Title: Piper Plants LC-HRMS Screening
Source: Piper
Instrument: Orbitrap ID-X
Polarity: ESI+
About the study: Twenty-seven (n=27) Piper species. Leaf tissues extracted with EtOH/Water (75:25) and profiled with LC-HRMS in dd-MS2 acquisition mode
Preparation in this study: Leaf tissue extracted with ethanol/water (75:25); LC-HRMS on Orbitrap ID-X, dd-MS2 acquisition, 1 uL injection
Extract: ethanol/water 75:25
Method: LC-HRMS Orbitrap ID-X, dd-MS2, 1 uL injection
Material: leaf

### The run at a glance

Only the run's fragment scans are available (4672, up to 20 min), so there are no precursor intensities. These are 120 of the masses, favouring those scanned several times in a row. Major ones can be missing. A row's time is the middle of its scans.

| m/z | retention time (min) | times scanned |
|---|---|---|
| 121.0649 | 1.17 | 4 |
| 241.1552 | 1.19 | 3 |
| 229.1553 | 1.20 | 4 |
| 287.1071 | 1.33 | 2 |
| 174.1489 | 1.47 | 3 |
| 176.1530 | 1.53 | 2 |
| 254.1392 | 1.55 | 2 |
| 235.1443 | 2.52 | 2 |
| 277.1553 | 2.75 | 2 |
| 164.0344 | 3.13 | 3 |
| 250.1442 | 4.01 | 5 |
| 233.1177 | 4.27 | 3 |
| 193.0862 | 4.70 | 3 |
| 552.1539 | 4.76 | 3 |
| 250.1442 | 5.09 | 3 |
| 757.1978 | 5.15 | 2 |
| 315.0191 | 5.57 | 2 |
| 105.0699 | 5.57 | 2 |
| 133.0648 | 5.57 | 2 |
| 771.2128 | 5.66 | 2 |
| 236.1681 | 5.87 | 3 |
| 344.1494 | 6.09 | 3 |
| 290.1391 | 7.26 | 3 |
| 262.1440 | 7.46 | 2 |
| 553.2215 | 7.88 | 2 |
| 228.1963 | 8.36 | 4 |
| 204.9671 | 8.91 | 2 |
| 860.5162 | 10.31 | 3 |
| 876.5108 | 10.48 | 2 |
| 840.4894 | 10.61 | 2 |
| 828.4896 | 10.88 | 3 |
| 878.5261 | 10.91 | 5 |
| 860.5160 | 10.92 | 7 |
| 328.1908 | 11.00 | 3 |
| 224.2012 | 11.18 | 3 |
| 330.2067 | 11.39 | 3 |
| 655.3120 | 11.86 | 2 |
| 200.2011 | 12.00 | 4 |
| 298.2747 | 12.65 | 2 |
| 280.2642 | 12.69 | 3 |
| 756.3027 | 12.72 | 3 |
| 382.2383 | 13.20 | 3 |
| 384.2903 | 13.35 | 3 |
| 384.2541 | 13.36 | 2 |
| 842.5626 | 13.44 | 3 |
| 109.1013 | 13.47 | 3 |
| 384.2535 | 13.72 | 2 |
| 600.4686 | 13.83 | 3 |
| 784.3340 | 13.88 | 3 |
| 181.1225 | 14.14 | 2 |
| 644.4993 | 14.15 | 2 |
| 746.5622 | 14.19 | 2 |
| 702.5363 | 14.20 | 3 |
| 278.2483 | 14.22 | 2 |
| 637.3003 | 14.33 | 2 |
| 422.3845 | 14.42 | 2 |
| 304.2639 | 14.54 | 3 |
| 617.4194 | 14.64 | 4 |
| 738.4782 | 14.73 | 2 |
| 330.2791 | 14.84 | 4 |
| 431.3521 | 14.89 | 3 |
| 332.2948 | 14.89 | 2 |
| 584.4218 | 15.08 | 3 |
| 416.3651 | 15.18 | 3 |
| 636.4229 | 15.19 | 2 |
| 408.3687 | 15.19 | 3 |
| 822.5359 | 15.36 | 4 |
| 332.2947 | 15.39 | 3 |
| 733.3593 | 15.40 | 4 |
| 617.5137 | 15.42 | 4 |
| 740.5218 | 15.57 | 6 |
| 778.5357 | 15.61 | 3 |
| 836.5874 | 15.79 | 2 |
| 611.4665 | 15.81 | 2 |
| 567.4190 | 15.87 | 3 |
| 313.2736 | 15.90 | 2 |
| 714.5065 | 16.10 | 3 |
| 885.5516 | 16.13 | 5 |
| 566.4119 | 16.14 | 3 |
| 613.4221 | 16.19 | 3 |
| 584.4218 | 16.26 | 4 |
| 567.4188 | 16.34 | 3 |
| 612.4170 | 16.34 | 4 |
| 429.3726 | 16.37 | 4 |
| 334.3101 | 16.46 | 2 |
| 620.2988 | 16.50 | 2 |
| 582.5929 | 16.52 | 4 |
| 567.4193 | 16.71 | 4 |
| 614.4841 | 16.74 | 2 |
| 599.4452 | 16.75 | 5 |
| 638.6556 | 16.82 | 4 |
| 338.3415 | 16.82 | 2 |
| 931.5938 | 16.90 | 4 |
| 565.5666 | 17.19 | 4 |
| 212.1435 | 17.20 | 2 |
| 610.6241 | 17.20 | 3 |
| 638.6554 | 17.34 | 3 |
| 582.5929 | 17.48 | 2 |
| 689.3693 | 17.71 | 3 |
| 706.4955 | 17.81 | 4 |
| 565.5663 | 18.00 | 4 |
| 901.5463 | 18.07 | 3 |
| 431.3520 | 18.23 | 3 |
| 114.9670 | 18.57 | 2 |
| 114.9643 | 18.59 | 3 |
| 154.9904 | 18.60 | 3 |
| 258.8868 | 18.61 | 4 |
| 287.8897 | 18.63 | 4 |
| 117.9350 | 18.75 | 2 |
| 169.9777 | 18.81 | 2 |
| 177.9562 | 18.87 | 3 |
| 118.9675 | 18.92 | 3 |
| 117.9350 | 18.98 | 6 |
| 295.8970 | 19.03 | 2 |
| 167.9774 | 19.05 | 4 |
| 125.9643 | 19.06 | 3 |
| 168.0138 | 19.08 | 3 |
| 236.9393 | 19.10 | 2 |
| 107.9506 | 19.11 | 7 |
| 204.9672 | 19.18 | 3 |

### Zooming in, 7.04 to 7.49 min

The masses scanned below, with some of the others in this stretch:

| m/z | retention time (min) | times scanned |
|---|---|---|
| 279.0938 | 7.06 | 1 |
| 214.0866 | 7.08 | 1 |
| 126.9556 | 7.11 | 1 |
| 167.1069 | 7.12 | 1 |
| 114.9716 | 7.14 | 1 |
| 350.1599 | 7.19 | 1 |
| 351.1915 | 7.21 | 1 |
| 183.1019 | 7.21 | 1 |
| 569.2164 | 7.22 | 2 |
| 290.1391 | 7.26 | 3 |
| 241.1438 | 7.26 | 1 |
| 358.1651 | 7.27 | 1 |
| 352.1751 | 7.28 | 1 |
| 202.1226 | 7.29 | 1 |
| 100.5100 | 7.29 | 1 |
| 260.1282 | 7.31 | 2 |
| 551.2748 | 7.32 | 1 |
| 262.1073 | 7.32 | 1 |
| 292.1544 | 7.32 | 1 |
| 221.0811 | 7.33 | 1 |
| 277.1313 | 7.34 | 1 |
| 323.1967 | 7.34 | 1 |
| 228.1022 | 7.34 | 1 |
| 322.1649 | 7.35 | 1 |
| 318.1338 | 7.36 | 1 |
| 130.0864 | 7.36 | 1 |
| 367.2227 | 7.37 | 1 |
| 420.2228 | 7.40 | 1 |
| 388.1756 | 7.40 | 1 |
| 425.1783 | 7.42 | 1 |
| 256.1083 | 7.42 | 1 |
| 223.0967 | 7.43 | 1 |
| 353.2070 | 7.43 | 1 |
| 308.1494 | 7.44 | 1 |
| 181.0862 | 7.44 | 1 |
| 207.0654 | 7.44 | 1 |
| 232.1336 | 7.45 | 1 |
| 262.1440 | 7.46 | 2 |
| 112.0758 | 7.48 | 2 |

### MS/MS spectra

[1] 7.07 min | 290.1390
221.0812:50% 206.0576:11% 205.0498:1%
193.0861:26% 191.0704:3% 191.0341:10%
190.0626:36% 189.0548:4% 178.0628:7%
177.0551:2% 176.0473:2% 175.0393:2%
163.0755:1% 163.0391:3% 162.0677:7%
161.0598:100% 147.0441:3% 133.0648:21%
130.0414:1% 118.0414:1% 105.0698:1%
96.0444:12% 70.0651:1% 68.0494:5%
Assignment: Likely formula C16H19NO4 ([M+H]+, ion C16H20NO4+). (p = 0.98). Likely class: Cinnamic acids and derivatives.
Peak formulas, by exact mass:
- 68.0494 = C4H6N+
- 96.0444 = C5H6NO+ loss of C11H14O3
- 133.0648 = C9H9O+ loss of C7H11NO3
- 161.0598 = C10H9O2+ loss of C6H11NO2
- 190.0626 = C11H10O3+•
- 191.0341 = C10H7O4+ loss of C6H13N
- 193.0861 = C11H13O3+ loss of C5H7NO
- 206.0576 = C11H10O4+•
- 221.0812 = C12H13O4+ loss of C4H7N

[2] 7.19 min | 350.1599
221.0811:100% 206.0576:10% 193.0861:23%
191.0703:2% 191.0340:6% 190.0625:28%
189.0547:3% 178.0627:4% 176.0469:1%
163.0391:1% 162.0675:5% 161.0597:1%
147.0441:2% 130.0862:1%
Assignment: The ion is C18H24NO6+. (p = 1.00).
Peak formulas, by exact mass:
- 190.0625 = C11H10O3+•
- 191.0340 = C10H7O4+ loss of C8H17NO2
- 193.0861 = C11H13O3+ loss of C7H11NO3
- 221.0811 = C12H13O4+ loss of C6H11NO2

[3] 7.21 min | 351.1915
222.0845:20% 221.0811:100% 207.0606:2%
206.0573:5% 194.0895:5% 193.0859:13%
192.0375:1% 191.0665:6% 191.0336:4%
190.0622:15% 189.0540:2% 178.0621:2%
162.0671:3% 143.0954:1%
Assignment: Best ion formula, uncertain: C18H27N2O5+. (p = 0.79).
Peak formulas, by exact mass:
- 190.0622 = C11H10O3+•
- 193.0859 = C11H13O3+ loss of C7H14N2O2
- 221.0811 = C12H13O4+ loss of C6H14N2O

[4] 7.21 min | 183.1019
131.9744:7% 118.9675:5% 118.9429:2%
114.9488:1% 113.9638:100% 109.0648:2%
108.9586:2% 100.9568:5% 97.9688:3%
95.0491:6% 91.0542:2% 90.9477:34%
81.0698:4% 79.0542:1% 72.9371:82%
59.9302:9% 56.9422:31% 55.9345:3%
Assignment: Likely formula C10H14O3 ([M+H]+, ion C10H15O3+). Much of the strong signal is not assigned to this ion.

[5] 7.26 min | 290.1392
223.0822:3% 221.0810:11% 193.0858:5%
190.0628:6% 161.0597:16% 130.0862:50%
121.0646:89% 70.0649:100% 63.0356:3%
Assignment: The ion is C16H20NO4+. (p = 0.97).
Peak formulas, by exact mass:
- 70.0649 = C4H8N+
- 121.0646 = C8H9O+ loss of C8H11NO3
- 130.0862 = C6H12NO2+ loss of C10H8O2
- 161.0597 = C10H9O2+ loss of C6H11NO2
- 193.0858 = C11H13O3+ loss of C5H7NO
- 221.0810 = C12H13O4+ loss of C4H7N
Structure candidates for C16H19NO4 [M+H]+, most likely first:
- O=C(O)CC1CCCN1C(=O)C1COc2ccccc2C1, p=0.32
- O=C(O)CC1CCCN1C(=O)Cc1ccc2c(c1)CCO2, p=0.06
- O=C(O)CC1CCCN1C(=O)C1CCOc2ccccc21, p=0.03
- something else, p=0.59

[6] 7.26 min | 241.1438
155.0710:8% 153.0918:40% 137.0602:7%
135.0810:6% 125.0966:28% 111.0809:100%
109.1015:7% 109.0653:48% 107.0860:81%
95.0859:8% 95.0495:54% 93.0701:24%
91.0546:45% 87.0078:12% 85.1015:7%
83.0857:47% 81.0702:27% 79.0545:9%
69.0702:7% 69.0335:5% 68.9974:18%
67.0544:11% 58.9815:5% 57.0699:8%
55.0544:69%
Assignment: Likely formula C13H20O4 ([M+H]+, ion C13H21O4+). (p = 0.92).
Peak formulas, by exact mass:
- 55.0544 = C4H7+ loss of C9H14O4
- 57.0699 = C4H9+ loss of C9H12O4
- 67.0544 = C5H7+ loss of C8H14O4
- 68.9974 = C3HO2+ loss of C10H20O2
- 69.0335 = C4H5O+ loss of C9H16O3
- 69.0702 = C5H9+ loss of C8H12O4
- 79.0545 = C6H7+ loss of C7H14O4
- 81.0702 = C6H9+ loss of C7H12O4
- 83.0857 = C6H11+ loss of C7H10O4
- 85.1015 = C6H13+ loss of C7H8O4
- 87.0078 = C3H3O3+ loss of C10H18O
- 91.0546 = C7H7+ loss of C6H14O4
- 93.0701 = C7H9+ loss of C6H12O4
- 95.0495 = C6H7O+ loss of C7H14O3
- 95.0859 = C7H11+ loss of C6H10O4
- 107.0860 = C8H11+ loss of C5H10O4
- 109.0653 = C7H9O+ loss of C6H12O3
- 109.1015 = C8H13+ loss of C5H8O4
- 111.0809 = C7H11O+ loss of C6H10O3
- 125.0966 = C8H13O+ loss of C5H8O3
- 135.0810 = C9H11O+ loss of C4H10O3
- 137.0602 = C8H9O2+ loss of C5H12O2
- 153.0918 = C9H13O2+ loss of C4H8O2
- 155.0710 = C8H11O3+ loss of C5H10O

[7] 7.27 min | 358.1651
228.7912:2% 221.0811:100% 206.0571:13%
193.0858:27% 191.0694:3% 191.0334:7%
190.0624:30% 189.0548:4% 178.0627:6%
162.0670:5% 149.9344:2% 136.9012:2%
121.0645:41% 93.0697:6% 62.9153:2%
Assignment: The ion is C20H24NO5+. (p = 1.00).
Peak formulas, by exact mass:
- 93.0697 = C7H9+
- 121.0645 = C8H9O+
- 190.0624 = C11H10O3+•
- 191.0334 = C10H7O4+ loss of C10H17NO
- 193.0858 = C11H13O3+ loss of C9H11NO2
- 206.0571 = C11H10O4+•
- 221.0811 = C12H13O4+ loss of C8H11NO

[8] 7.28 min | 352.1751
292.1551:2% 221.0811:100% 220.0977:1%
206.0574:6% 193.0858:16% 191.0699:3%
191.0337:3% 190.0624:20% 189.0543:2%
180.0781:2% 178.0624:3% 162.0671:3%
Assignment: Best ion formula, uncertain: C18H26NO6+. (p = 0.76).
Peak formulas, by exact mass:
- 190.0624 = C11H10O3+•
- 193.0858 = C11H13O3+ loss of C7H13NO3
- 221.0811 = C12H13O4+ loss of C6H13NO2

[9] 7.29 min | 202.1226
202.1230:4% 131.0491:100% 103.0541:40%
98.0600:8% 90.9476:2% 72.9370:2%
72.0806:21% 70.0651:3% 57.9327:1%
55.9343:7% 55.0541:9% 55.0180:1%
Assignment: Likely formula C13H15NO ([M+H]+, ion C13H16NO+). (p = 0.96). Likely class: Cinnamic acids and derivatives.
Peak formulas, by exact mass:
- 55.0541 = C4H7+ loss of C9H9NO
- 72.0806 = C4H10N+ loss of C9H6O
- 98.0600 = C5H8NO+ loss of C8H8
- 103.0541 = C8H7+ loss of C5H9NO
- 131.0491 = C9H7O+ loss of C4H9N
- 202.1230 = precursor

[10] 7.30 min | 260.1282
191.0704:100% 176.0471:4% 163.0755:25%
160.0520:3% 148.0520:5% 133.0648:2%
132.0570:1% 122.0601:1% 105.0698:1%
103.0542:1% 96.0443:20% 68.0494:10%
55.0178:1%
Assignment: Likely formula C15H17NO3 ([M+H]+, ion C15H18NO3+). (p = 0.97). Likely class: Cinnamic acids and derivatives.
Peak formulas, by exact mass:
- 68.0494 = C4H6N+ loss of C11H12O3
- 96.0443 = C5H6NO+ loss of C10H12O2
- 163.0755 = C10H11O2+ loss of C5H7NO
- 191.0704 = C11H11O3+ loss of C4H7N
Structure candidates for C15H17NO3 [M+H]+, most likely first:
- COc1ccc(C=CC(=O)N2CC=CC2)cc1OC (in silico), p=0.12
- something else, p=0.88

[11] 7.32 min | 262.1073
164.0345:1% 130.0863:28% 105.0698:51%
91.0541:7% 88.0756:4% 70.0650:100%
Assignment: Best ion formula, uncertain: C14H16NO4+. (p = 0.86).
Peak formulas, by exact mass:
- 70.0650 = C4H8N+ loss of C10H8O4
- 88.0756 = C4H10NO+ loss of C10H6O3
- 91.0541 = C7H7+ loss of C7H9NO4
- 105.0698 = C8H9+ loss of C6H7NO4
- 130.0863 = C6H12NO2+ loss of C8H4O2

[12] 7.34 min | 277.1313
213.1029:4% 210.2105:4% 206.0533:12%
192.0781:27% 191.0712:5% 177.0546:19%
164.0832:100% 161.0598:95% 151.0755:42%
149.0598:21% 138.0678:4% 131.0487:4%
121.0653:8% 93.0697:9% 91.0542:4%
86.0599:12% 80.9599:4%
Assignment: By mass alone: 121.0653 C8H9O+, 93.0697 C7H9+, 86.0599 C4H8NO+.

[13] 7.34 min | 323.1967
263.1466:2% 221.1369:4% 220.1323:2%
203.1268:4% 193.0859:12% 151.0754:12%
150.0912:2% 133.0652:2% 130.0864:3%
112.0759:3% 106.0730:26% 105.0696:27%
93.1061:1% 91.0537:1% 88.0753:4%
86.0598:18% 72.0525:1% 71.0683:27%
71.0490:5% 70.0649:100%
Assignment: Ranked ion formulas (unconfirmed): C17H27N2O4+ 0.57. Under C17H27N2O4+: fragments: 193.0859 C11H13O3+, 151.0754 C9H11O2+, 105.0696 C8H9+, 86.0598 C4H8NO+, 71.0490 C4H7O+, 70.0649 C4H8N+.

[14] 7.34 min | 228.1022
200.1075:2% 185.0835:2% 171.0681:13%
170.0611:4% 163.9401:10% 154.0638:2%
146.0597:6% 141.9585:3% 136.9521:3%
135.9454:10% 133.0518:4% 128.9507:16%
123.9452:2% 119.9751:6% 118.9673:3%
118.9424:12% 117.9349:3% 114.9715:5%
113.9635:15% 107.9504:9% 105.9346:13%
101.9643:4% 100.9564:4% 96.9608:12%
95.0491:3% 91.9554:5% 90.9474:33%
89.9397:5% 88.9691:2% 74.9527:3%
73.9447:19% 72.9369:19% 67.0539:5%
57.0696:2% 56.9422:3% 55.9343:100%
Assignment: Best ion formula, uncertain: C14H14NO2+. Another ion of the same compound would help confirm this. Much of the strong signal is not assigned to this ion.

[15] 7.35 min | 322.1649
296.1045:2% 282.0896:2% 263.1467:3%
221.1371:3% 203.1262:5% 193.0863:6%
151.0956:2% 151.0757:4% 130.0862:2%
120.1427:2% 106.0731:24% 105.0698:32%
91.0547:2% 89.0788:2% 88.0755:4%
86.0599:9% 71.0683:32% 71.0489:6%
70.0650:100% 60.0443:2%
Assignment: Best ion formula, uncertain: C17H24NO5+. (p = 0.79).
Peak formulas, by exact mass:
- 70.0650 = C4H8N+
- 71.0489 = C4H7O+
- 86.0599 = C4H8NO+
- 88.0755 = C4H10NO+
- 105.0698 = C8H9+
- 151.0757 = C9H11O2+ loss of C8H13NO3
- 193.0863 = C11H13O3+ loss of C6H11NO2

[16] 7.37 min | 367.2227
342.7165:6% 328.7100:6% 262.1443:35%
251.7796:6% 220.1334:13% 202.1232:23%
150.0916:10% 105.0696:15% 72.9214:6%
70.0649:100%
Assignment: Ranked ion formulas (unconfirmed): C19H31N2O5+ 0.86. Top candidate: [M+H]+ of C19H30N2O5. Under C19H31N2O5+: fragment formulas: 262.1443 C15H20NO3+, 220.1334 C13H18NO2+, 202.1232 C13H16NO+, 150.0916 C9H12NO+, 105.0696 C8H9+, 70.0649 C4H8N+.

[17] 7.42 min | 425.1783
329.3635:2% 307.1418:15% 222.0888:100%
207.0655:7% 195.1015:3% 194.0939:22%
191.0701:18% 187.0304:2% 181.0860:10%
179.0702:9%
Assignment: Likely formula C19H30O9 ([M+Na]+, ion C19H30NaO9+). A better scan would help confirm this. (p = 0.79).
Peak formulas, by exact mass:
- 179.0702 = C10H11O3+
- 181.0860 = C10H13O3+
- 191.0701 = C11H11O3+
- 194.0939 = C11H14O3+•
- 207.0655 = C11H11O4+
- 222.0888 = C12H14O4+•
Structure candidates for C19H30O9 [M+Na]+, most likely first:
- C=CC(C)(CCC=C(C)C)OC1OC(COC(=O)CC(=O)O)C(O)C(O)C1O, p=0.16
- CC(C)=CCCC(C)=CCOC1OC(COC(=O)CC(=O)O)C(O)C(O)C1O, p=0.06
- something else, p=0.78

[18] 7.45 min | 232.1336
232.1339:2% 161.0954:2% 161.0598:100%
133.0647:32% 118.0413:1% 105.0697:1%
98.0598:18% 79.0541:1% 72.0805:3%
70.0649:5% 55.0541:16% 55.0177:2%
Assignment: Likely formula C14H17NO2 ([M+H]+, ion C14H18NO2+). (p = 1.00). Likely class: Cinnamic acids and derivatives.
Peak formulas, by exact mass:
- 55.0541 = C4H7+ loss of C10H11NO2
- 70.0649 = C4H8N+ loss of C10H10O2
- 98.0598 = C5H8NO+ loss of C9H10O
- 133.0647 = C9H9O+ loss of C5H9NO
- 161.0598 = C10H9O2+ loss of C4H9N
- 232.1339 = precursor

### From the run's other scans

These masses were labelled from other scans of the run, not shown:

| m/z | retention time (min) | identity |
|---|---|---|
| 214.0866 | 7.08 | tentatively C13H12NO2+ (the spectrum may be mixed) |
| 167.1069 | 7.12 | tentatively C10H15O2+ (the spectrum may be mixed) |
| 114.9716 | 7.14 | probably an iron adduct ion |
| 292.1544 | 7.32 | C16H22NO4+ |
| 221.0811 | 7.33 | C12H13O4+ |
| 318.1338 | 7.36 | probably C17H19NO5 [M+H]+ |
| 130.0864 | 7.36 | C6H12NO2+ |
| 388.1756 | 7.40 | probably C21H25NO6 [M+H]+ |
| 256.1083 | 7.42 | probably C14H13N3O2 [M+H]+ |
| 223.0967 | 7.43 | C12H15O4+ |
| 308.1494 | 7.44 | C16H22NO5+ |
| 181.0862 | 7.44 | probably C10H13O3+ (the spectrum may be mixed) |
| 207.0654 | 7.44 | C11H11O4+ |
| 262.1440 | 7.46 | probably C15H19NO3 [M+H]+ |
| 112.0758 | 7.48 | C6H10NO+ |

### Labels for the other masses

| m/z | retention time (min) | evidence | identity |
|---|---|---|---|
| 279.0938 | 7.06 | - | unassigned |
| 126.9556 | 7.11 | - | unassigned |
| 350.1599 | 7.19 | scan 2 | C18H24NO6+ |
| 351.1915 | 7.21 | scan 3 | tentatively C18H27N2O5+ |
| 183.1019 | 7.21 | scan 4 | probably C10H14O3 [M+H]+ (the spectrum may be mixed) |
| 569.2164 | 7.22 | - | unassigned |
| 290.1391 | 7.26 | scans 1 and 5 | probably C16H19NO4 [M+H]+ |
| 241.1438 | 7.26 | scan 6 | probably C13H20O4 [M+H]+ |
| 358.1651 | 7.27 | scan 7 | C20H24NO5+ |
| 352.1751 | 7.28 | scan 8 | tentatively C18H26NO6+ |
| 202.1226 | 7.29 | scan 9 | probably C13H15NO [M+H]+ |
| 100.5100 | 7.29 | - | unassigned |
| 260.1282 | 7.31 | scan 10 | probably C15H17NO3 [M+H]+ |
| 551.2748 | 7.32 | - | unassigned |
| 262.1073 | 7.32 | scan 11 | tentatively C14H16NO4+ |
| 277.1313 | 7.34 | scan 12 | unassigned |
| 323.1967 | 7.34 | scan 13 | unassigned |
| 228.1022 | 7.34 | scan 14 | tentatively C14H14NO2+ (the spectrum may be mixed) |
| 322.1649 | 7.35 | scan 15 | tentatively C17H24NO5+ |
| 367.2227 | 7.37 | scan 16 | unassigned |
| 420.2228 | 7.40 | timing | probably [M+NH4]+ of the molecule that gives 425.1783 (C19H30O9) |
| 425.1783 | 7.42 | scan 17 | probably C19H30O9 [M+Na]+ |
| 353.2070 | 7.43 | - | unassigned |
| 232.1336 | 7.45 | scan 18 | probably C14H17NO2 [M+H]+ |

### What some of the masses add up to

- At 7.42 min, 2 masses probably come from one molecule, C19H30O9: 425.1783 [M+Na]+ and 420.2228 [M+NH4]+.